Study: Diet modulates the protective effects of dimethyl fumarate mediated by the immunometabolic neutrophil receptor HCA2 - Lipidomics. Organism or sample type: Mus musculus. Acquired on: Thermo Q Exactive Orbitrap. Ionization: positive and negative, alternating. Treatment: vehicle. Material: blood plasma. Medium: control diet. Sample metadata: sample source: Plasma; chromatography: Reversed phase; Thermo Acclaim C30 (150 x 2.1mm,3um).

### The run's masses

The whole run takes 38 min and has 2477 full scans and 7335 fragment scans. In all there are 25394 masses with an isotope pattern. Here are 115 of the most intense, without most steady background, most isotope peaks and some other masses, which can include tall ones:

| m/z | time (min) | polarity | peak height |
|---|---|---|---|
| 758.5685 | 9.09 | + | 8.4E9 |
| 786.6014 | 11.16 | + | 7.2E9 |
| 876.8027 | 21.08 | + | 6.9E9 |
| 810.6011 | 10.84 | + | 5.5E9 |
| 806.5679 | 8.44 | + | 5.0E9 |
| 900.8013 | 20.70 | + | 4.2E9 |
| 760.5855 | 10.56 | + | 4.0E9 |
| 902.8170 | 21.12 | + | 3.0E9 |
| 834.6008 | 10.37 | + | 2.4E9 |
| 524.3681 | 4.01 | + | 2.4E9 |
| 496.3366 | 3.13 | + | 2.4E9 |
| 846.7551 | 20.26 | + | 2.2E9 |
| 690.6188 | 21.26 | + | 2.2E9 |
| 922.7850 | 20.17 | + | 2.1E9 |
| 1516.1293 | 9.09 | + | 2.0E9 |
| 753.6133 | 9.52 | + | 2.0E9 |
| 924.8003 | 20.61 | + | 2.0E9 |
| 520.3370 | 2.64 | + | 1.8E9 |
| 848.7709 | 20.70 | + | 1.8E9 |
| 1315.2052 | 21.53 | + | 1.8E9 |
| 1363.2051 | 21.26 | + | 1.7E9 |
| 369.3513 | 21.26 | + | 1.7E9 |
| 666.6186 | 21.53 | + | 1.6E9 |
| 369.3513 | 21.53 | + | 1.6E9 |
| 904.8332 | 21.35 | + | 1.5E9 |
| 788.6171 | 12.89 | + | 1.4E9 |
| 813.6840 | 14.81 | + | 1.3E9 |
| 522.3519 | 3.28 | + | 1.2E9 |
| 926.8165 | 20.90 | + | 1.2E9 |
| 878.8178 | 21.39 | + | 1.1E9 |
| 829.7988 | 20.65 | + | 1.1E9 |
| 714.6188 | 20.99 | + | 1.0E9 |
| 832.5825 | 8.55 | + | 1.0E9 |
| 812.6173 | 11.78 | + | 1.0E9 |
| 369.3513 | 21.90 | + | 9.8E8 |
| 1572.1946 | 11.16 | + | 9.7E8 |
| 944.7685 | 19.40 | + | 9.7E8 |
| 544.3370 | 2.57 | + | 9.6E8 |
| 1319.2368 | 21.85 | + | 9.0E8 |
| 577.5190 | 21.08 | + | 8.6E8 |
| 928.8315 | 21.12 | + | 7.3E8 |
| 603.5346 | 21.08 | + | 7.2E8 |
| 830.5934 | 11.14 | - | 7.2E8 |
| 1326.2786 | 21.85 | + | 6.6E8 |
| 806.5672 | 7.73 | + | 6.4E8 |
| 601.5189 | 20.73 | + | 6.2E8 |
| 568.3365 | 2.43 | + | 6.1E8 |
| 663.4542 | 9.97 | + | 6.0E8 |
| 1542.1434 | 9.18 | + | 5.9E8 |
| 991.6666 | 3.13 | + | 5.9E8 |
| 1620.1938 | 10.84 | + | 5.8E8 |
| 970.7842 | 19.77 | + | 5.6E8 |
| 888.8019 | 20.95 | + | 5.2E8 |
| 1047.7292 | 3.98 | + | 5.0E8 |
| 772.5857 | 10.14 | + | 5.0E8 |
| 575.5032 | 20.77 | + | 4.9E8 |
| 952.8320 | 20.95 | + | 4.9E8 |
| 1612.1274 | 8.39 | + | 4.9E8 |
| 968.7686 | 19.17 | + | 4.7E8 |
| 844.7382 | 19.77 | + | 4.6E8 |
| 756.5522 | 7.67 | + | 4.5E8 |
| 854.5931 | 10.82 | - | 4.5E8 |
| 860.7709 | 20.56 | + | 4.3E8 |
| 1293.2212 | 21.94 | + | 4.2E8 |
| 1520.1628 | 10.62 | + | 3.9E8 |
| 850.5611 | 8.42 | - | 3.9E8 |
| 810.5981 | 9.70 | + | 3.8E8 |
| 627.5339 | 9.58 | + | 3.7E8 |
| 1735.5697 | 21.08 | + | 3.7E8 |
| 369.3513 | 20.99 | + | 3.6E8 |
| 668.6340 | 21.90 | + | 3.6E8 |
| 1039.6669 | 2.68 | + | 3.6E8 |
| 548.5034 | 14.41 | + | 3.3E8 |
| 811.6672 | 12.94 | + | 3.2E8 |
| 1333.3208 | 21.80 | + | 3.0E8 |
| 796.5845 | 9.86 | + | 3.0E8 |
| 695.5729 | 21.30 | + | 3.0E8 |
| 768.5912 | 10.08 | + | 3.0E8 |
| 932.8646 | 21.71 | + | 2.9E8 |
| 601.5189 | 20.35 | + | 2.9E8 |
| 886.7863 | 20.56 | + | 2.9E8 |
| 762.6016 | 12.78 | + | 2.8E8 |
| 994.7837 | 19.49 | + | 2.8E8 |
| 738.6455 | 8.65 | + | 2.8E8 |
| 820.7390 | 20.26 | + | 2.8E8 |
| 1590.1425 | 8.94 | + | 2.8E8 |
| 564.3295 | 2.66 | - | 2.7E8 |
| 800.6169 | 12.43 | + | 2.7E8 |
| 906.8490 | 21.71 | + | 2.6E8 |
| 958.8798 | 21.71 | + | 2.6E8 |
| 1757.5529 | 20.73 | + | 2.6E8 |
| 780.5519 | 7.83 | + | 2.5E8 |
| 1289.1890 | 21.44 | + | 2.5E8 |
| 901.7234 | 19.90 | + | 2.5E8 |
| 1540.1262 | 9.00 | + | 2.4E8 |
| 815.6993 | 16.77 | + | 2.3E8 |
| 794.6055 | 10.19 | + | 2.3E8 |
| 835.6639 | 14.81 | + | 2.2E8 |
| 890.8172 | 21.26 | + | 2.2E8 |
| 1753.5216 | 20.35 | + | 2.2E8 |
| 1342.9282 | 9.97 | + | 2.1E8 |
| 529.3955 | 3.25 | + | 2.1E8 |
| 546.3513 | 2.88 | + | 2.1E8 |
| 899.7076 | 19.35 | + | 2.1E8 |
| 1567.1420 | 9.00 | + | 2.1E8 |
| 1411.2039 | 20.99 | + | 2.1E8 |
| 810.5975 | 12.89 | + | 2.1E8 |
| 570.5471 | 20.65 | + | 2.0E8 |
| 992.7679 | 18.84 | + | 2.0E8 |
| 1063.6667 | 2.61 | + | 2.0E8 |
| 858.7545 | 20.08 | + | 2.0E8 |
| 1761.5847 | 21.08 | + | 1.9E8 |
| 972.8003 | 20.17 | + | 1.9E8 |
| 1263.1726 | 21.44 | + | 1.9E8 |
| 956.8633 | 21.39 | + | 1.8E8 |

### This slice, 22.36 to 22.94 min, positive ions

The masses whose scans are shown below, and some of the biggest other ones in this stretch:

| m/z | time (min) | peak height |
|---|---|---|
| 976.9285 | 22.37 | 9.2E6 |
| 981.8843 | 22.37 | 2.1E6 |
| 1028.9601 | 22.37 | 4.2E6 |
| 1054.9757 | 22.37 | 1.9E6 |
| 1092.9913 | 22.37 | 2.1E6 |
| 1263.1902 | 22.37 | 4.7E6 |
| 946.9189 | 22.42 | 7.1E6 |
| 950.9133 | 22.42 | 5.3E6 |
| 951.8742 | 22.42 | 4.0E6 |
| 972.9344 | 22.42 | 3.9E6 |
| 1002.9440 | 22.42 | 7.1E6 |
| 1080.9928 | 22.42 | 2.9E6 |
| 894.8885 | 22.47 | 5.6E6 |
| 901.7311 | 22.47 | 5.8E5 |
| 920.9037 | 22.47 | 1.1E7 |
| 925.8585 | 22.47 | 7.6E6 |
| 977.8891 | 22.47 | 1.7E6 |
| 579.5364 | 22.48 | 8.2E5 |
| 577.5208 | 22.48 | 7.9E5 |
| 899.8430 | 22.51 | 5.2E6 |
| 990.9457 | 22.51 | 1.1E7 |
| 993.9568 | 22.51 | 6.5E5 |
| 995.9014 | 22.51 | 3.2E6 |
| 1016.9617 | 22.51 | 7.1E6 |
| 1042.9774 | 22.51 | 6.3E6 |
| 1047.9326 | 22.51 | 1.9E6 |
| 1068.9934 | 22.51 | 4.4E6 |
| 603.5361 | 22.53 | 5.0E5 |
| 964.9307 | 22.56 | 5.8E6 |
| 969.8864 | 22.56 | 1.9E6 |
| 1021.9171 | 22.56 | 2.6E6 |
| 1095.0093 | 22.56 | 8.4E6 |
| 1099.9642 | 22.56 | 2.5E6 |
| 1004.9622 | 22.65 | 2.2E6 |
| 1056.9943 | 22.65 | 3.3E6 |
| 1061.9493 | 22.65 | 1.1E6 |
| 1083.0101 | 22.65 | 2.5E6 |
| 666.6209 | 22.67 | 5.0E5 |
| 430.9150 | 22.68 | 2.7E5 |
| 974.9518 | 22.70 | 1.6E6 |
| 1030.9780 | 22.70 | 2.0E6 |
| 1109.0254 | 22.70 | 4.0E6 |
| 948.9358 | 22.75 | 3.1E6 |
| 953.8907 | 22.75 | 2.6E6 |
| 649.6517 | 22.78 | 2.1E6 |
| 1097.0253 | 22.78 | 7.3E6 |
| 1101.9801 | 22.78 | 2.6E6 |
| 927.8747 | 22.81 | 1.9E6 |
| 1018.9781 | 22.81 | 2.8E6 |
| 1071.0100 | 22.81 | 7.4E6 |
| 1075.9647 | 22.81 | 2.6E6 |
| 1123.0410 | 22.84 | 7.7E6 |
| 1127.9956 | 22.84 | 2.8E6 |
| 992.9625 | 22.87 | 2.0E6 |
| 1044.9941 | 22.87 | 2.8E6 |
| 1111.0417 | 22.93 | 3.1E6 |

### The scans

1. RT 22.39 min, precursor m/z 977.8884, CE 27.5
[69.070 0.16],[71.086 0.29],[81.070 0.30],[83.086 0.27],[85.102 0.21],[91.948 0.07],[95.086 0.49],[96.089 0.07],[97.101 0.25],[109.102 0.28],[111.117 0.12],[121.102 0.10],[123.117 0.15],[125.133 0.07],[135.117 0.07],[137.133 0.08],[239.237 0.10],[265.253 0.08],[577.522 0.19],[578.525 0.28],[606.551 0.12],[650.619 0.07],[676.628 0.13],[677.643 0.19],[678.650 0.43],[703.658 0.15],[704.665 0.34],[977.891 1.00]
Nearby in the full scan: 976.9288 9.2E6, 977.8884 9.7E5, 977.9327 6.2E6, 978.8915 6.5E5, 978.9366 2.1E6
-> Fragments with one fitting formula: 137.133 C10H17+, 135.117 C10H15+, 125.133 C9H17+, 123.117 C9H15+, 121.102 C9H13+, 111.117 C8H15+, 109.102 C8H13+, 97.101 C7H13+, 95.086 C7H11+, 85.102 C6H13+, 83.086 C6H11+, 81.070 C6H9+, 71.086 C5H11+, 69.070 C5H9+. The spectrum may be mixed.

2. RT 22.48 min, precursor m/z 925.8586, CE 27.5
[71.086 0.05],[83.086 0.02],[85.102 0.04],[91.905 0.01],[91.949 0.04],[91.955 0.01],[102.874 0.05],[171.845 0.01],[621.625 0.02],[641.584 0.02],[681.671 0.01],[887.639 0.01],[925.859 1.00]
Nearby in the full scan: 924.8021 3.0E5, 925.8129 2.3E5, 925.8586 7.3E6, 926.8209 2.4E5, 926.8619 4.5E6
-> Fragments with one fitting formula: 85.102 C6H13+, 83.086 C6H11+, 71.086 C5H11+.

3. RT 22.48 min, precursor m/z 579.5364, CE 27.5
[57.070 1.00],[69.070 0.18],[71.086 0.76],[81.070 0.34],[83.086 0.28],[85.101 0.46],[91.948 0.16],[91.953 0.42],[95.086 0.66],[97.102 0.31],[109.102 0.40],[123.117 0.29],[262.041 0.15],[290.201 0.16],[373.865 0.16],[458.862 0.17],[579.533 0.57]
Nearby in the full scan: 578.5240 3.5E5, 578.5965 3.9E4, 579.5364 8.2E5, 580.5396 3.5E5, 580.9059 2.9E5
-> Likely formula C37H72O5 ([M+H-H2O]+, ion C37H71O4+). Likely class: Glycerolipids.
Peak formulas, by exact mass: 57.070 C4H9+; 69.070 C5H9+; 71.086 C5H11+; 81.070 C6H9+; 83.086 C6H11+; 85.101 C6H13+; 95.086 C7H11+; 97.102 C7H13+; 109.102 C8H13+; 123.117 C9H15+; 579.533 C37H71O4+ precursor

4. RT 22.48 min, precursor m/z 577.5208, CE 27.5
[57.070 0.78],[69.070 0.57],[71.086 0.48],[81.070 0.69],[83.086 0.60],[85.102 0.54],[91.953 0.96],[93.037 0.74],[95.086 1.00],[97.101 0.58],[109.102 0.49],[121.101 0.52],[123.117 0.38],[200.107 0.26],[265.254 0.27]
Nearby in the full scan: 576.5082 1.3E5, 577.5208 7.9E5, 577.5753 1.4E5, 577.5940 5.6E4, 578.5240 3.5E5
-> Tentative composition C37H69O4+.
Peak formulas, by exact mass: 57.070 C4H9+; 69.070 C5H9+; 71.086 C5H11+; 81.070 C6H9+; 83.086 C6H11+; 85.102 C6H13+; 95.086 C7H11+; 97.101 C7H13+; 109.102 C8H13+; 121.101 C9H13+; 123.117 C9H15+; 265.254 C18H33O+

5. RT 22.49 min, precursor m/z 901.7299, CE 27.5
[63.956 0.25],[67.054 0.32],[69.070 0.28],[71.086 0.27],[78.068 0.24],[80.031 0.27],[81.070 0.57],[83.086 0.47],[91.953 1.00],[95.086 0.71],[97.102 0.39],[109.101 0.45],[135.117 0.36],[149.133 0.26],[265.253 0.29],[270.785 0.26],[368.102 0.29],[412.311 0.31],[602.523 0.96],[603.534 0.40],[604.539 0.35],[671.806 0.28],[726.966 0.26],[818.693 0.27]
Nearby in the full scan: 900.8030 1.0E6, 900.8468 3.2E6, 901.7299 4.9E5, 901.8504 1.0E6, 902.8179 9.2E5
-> Fragments with one fitting formula: 149.133 C11H17+, 135.117 C10H15+, 109.101 C8H13+, 97.102 C7H13+, 95.086 C7H11+, 83.086 C6H11+, 81.070 C6H9+, 71.086 C5H11+, 69.070 C5H9+, 67.054 C5H7+. The spectrum may be mixed.

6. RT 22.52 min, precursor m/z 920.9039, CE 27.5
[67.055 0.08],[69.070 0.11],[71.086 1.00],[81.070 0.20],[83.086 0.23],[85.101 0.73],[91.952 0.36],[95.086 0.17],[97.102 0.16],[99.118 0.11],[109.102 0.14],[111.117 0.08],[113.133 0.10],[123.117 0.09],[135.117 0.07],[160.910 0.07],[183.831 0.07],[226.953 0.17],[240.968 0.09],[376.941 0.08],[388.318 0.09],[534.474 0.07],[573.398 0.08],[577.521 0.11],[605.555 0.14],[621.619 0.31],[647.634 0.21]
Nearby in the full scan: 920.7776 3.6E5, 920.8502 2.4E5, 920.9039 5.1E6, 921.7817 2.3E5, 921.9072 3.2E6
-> Fragments with one fitting formula: 135.117 C10H15+, 123.117 C9H15+, 113.133 C8H17+, 111.117 C8H15+, 109.102 C8H13+, 99.118 C7H15+, 97.102 C7H13+, 95.086 C7H11+, 85.101 C6H13+, 83.086 C6H11+, 81.070 C6H9+, 71.086 C5H11+, 69.070 C5H9+, 67.055 C5H7+.

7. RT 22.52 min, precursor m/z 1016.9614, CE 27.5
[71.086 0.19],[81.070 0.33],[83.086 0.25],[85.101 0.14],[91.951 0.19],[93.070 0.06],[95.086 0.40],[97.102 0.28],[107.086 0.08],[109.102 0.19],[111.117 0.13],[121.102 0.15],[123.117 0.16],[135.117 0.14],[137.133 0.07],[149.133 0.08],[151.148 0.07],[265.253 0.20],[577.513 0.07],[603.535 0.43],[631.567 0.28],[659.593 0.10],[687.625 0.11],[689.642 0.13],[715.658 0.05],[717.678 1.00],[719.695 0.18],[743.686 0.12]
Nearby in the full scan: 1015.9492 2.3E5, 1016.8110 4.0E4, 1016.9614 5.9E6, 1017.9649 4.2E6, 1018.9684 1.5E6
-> triacylglycerol; TG 62:2; C65H122O6; [M+NH4]+.
Peak formulas, by exact mass: 71.086 C5H11+; 81.070 C6H9+; 83.086 C6H11+; 85.101 C6H13+; 93.070 C7H9+; 95.086 C7H11+; 97.102 C7H13+; 107.086 C8H11+; 109.102 C8H13+; 111.117 C8H15+; 121.102 C9H13+; 123.117 C9H15+; 135.117 C10H15+; 137.133 C10H17+; 149.133 C11H17+; 151.148 C11H19+; 265.253 C18H33O+; 603.535 C39H71O4+; 631.567 C41H75O4+; 687.625 C45H83O4+; 689.642 C45H85O4+; 715.658 C47H87O4+; 717.678 C47H89O4+; 719.695 C47H91O4+; 743.686 C48H89NO4+•

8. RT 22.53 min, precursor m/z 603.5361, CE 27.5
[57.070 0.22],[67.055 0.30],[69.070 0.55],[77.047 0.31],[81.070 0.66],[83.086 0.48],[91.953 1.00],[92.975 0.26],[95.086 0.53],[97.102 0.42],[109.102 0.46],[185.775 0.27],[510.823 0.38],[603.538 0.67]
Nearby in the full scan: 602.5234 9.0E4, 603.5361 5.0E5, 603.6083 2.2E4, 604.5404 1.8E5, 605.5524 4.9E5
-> Tentative composition C39H71O4+.
Peak formulas, by exact mass: 57.070 C4H9+; 67.055 C5H7+; 69.070 C5H9+; 81.070 C6H9+; 83.086 C6H11+; 95.086 C7H11+; 97.102 C7H13+; 109.102 C8H13+; 603.538 C39H71O4+ precursor

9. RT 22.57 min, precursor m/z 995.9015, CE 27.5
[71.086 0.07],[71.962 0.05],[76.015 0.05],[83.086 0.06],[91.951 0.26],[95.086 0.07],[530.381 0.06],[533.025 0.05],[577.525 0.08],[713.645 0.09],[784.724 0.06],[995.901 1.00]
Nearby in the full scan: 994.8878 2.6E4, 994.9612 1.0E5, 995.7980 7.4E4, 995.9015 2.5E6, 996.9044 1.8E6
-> Ion formula C63H120NaO6+; adduct and structure open. Likely class: Glycerolipids. Another ion of the same compound would help confirm this.
Peak formulas, by exact mass: 71.086 C5H11+; 83.086 C6H11+; 95.086 C7H11+; 577.525 C37H69O4+; 995.901 C63H120NaO6+ precursor

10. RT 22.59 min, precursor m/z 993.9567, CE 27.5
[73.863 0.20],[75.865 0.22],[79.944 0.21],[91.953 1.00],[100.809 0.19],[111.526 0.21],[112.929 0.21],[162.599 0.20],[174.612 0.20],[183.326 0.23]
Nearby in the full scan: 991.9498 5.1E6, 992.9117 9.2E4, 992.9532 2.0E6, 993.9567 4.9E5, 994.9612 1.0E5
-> Tentative composition C62H125N2O6+. Another ion of the same compound would help confirm this. Much of the strong signal is not assigned to this ion.

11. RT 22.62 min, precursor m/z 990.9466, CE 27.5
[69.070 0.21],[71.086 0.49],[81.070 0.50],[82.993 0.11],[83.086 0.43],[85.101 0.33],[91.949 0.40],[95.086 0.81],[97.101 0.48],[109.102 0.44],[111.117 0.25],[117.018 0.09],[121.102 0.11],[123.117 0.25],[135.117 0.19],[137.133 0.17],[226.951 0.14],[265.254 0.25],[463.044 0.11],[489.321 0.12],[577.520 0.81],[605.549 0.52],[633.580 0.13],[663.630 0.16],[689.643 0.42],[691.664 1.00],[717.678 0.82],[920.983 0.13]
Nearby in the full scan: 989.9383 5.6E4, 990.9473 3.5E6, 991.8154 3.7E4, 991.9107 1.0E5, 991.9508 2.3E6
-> Level 3: TG 60:1 | C63H120O6 | [M+NH4]+. Sum composition; the individual chains are not resolved.
Peak formulas, by exact mass: 69.070 C5H9+; 71.086 C5H11+; 81.070 C6H9+; 83.086 C6H11+; 85.101 C6H13+; 95.086 C7H11+; 97.101 C7H13+; 109.102 C8H13+; 111.117 C8H15+; 117.018 C4H5O4+; 121.102 C9H13+; 123.117 C9H15+; 135.117 C10H15+; 137.133 C10H17+; 265.254 C18H33O+; 577.520 C37H69O4+; 605.549 C39H73O4+; 633.580 C41H77O4+; 663.630 C43H83O4+; 689.643 C45H85O4+; 691.664 C45H87O4+; 717.678 C47H89O4+

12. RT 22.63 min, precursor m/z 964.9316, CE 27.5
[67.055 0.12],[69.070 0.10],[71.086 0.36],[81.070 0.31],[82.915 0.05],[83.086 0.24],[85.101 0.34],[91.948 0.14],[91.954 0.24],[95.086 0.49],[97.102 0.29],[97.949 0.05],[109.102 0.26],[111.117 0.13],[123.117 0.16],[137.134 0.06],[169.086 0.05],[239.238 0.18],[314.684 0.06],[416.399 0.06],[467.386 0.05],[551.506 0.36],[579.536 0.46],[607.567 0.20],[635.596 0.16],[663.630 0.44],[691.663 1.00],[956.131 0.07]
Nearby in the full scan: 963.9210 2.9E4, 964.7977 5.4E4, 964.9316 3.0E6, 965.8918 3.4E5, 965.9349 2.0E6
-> [M+NH4]+ of TG 58:0, C61H118O6 (rule-based lipid annotation).
Peak formulas, by exact mass: 67.055 C5H7+; 69.070 C5H9+; 71.086 C5H11+; 81.070 C6H9+; 83.086 C6H11+; 85.101 C6H13+; 95.086 C7H11+; 97.102 C7H13+; 109.102 C8H13+; 111.117 C8H15+; 123.117 C9H15+; 137.134 C10H17+; 169.086 C9H13O3+; 239.238 C16H31O+; 551.506 C35H67O4+; 579.536 C37H71O4+; 607.567 C39H75O4+; 635.596 C41H79O4+; 663.630 C43H83O4+; 691.663 C45H87O4+

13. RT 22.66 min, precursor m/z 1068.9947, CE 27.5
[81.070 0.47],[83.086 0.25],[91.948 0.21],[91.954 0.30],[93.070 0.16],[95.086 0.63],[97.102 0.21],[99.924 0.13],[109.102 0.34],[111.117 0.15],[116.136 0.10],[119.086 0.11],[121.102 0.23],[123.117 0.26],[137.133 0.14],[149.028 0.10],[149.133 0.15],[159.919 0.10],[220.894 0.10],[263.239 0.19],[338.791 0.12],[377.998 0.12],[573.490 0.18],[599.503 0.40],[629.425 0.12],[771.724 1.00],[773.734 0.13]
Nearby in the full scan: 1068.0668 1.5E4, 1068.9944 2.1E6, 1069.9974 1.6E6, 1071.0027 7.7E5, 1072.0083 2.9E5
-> Fragments with one fitting formula: 149.133 C11H17+, 137.133 C10H17+, 123.117 C9H15+, 121.102 C9H13+, 119.086 C9H11+, 111.117 C8H15+, 109.102 C8H13+, 97.102 C7H13+, 95.086 C7H11+, 93.070 C7H9+, 83.086 C6H11+, 81.070 C6H9+.

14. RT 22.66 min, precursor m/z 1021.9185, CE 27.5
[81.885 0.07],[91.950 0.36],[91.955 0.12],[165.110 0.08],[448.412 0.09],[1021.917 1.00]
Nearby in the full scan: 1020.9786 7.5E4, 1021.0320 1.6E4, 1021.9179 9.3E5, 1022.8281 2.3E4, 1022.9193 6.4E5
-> Appears at about the same time as scan 7, and the two masses fit one molecule, C65H122O6, as [M+NH4]+ there and [M+Na]+ here. So this ion is probably C65H122NaO6+.

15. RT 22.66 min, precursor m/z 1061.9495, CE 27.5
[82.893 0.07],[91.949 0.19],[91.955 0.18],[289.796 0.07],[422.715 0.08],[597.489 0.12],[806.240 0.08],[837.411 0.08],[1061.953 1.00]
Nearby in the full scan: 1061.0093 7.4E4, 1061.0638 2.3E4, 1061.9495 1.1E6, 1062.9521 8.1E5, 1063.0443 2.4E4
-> Tentative composition C68H126NaO6+. Another ion of the same compound would help confirm this.

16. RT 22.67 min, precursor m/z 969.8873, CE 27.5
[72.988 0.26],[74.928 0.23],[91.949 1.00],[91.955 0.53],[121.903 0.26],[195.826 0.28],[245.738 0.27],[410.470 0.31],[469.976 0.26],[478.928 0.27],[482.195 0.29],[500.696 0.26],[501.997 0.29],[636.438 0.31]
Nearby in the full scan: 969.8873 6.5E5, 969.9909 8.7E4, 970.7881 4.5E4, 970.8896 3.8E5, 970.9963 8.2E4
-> Comes out with scan 12, and the two masses fit one molecule, C61H118O6, as [M+NH4]+ there and [M+Na]+ here. So this ion is probably C61H118NaO6+.

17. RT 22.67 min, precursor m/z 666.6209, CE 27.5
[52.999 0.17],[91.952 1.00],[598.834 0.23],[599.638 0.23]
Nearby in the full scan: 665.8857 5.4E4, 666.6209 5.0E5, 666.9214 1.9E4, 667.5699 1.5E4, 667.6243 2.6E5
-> Likely inorganic or metal-containing ion.

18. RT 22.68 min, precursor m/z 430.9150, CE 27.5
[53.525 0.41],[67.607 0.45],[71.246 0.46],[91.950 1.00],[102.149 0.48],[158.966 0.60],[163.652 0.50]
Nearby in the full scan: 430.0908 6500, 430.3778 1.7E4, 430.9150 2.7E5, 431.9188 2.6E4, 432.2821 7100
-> Likely salt cluster ion. A better scan would help confirm this.

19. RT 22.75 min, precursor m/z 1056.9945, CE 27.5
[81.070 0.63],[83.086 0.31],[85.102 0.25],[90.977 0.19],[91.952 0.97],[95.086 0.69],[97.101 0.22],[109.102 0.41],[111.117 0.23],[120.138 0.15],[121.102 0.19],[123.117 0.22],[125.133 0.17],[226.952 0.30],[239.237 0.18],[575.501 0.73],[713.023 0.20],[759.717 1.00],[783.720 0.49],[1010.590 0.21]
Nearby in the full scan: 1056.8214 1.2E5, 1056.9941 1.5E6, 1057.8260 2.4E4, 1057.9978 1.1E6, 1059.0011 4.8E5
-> Tentative composition C68H130NO6+. A better scan would help confirm this.
Peak formulas, by exact mass: 81.070 C6H9+; 83.086 C6H11+; 85.102 C6H13+; 95.086 C7H11+; 97.101 C7H13+; 109.102 C8H13+; 111.117 C8H15+; 121.102 C9H13+; 123.117 C9H15+; 125.133 C9H17+; 239.237 C16H31O+; 759.717 C49H93NO4+•; 783.720 C52H95O4+

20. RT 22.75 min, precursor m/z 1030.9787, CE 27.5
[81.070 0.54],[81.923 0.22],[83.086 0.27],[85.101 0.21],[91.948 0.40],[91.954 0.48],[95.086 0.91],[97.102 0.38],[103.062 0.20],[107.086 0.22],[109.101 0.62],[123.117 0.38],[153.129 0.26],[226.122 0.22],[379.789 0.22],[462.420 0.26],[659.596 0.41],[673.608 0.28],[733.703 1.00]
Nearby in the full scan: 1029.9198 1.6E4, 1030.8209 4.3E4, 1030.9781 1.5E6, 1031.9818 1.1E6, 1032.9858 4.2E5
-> Fragments with one fitting formula: 153.129 C10H17O+, 123.117 C9H15+, 109.101 C8H13+, 107.086 C8H11+, 97.102 C7H13+, 95.086 C7H11+, 85.101 C6H13+, 83.086 C6H11+, 81.070 C6H9+.

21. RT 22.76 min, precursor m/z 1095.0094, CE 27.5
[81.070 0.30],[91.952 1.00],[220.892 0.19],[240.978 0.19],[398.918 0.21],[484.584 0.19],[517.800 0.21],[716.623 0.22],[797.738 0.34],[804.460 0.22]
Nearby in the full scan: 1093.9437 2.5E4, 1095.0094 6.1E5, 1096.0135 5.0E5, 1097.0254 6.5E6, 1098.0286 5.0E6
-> Ion formula C71H132NO6+; adduct and structure open. A better scan would help confirm this. Much of the strong signal is not assigned to this ion.

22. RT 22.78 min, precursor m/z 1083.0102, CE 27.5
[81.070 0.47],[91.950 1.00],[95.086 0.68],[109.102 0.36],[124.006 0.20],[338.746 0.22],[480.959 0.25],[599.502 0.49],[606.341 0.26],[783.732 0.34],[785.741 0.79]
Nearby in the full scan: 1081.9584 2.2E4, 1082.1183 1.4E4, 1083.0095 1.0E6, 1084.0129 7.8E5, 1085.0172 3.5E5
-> Fragments with one fitting formula: 109.102 C8H13+, 95.086 C7H11+, 81.070 C6H9+.

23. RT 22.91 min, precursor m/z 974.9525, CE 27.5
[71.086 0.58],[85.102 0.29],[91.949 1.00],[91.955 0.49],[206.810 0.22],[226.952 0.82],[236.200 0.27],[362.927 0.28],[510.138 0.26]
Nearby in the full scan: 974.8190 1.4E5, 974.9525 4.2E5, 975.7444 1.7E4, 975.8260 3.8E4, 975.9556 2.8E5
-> Fragments with one fitting formula: 85.102 C6H13+, 71.086 C5H11+.

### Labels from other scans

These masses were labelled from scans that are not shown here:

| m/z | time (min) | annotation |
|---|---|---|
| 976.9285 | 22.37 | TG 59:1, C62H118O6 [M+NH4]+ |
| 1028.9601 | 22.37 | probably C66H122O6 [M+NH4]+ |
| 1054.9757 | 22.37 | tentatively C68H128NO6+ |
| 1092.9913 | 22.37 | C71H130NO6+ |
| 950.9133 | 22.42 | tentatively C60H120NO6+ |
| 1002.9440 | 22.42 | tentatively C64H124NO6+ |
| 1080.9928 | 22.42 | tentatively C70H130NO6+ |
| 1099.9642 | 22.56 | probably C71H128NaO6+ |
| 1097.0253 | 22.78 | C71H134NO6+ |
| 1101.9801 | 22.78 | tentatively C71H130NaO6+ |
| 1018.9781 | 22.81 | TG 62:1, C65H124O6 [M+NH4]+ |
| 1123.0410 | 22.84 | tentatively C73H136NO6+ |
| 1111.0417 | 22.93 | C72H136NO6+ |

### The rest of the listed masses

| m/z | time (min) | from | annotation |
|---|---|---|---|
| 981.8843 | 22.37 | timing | probably [M+Na]+ of the molecule that gives 976.9285 (TG 59:1) |
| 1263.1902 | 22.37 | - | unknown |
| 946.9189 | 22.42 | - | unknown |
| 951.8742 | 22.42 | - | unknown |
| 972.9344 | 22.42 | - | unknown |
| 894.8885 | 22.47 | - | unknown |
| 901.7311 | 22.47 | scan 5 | unknown |
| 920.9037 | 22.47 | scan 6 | unknown |
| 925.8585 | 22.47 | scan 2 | unknown |
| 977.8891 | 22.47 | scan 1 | unknown |
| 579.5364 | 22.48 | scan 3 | probably C37H72O5 [M+H-H2O]+ |
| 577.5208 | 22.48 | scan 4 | tentatively C37H69O4+ |
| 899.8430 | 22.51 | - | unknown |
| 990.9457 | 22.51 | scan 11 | TG 60:1, C63H120O6 [M+NH4]+ |
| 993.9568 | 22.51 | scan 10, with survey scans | probably an isotope peak of 990.9457, and not the ion that its scan alone suggests |
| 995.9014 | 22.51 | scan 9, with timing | probably [M+Na]+ of the molecule that gives 990.9457 (TG 60:1) |
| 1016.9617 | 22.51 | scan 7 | TG 62:2, C65H122O6 [M+NH4]+ |
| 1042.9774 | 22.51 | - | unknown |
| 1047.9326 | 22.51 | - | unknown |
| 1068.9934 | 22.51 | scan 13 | unknown |
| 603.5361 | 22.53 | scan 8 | tentatively C39H71O4+ |
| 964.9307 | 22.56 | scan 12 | TG 58:0, C61H118O6 [M+NH4]+ |
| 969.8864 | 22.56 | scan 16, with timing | probably [M+Na]+ of the molecule that gives 964.9307 (TG 58:0) |
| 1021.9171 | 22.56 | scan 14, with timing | probably [M+Na]+ of the molecule that gives 1016.9617 (TG 62:2) |
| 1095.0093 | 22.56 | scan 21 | probably C71H132NO6+ (the spectrum may be mixed) |
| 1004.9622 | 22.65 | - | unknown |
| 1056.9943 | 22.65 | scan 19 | tentatively C68H130NO6+ |
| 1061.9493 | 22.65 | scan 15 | tentatively C68H126NaO6+ |
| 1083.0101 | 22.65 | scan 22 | unknown |
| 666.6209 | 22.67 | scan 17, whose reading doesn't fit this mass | unknown |
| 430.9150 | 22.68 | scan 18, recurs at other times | probably a salt cluster ion (perhaps background, or a peak's tail) |
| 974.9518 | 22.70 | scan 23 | unknown |
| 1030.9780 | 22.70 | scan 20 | unknown |
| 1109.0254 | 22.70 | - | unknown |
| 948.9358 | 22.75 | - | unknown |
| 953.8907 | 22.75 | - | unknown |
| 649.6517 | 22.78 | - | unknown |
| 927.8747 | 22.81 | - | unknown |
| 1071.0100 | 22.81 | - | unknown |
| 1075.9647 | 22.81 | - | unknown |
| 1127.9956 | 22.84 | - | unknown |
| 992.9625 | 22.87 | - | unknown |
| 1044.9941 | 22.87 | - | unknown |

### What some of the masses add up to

- At 22.37 min, 2 masses probably come from one molecule, TG 59:1 (C62H118O6): 976.9285 [M+NH4]+ and 981.8843 [M+Na]+.
- At 22.51 min, 2 masses probably come from one molecule, TG 60:1 (C63H120O6): 990.9457 [M+NH4]+ and 995.9014 [M+Na]+.
- At 22.51 min, 2 masses probably come from one molecule, TG 62:2 (C65H122O6): 1016.9617 [M+NH4]+ and 1021.9171 [M+Na]+.
- At 22.56 min, 2 masses probably come from one molecule, TG 58:0 (C61H118O6): 964.9307 [M+NH4]+ and 969.8864 [M+Na]+.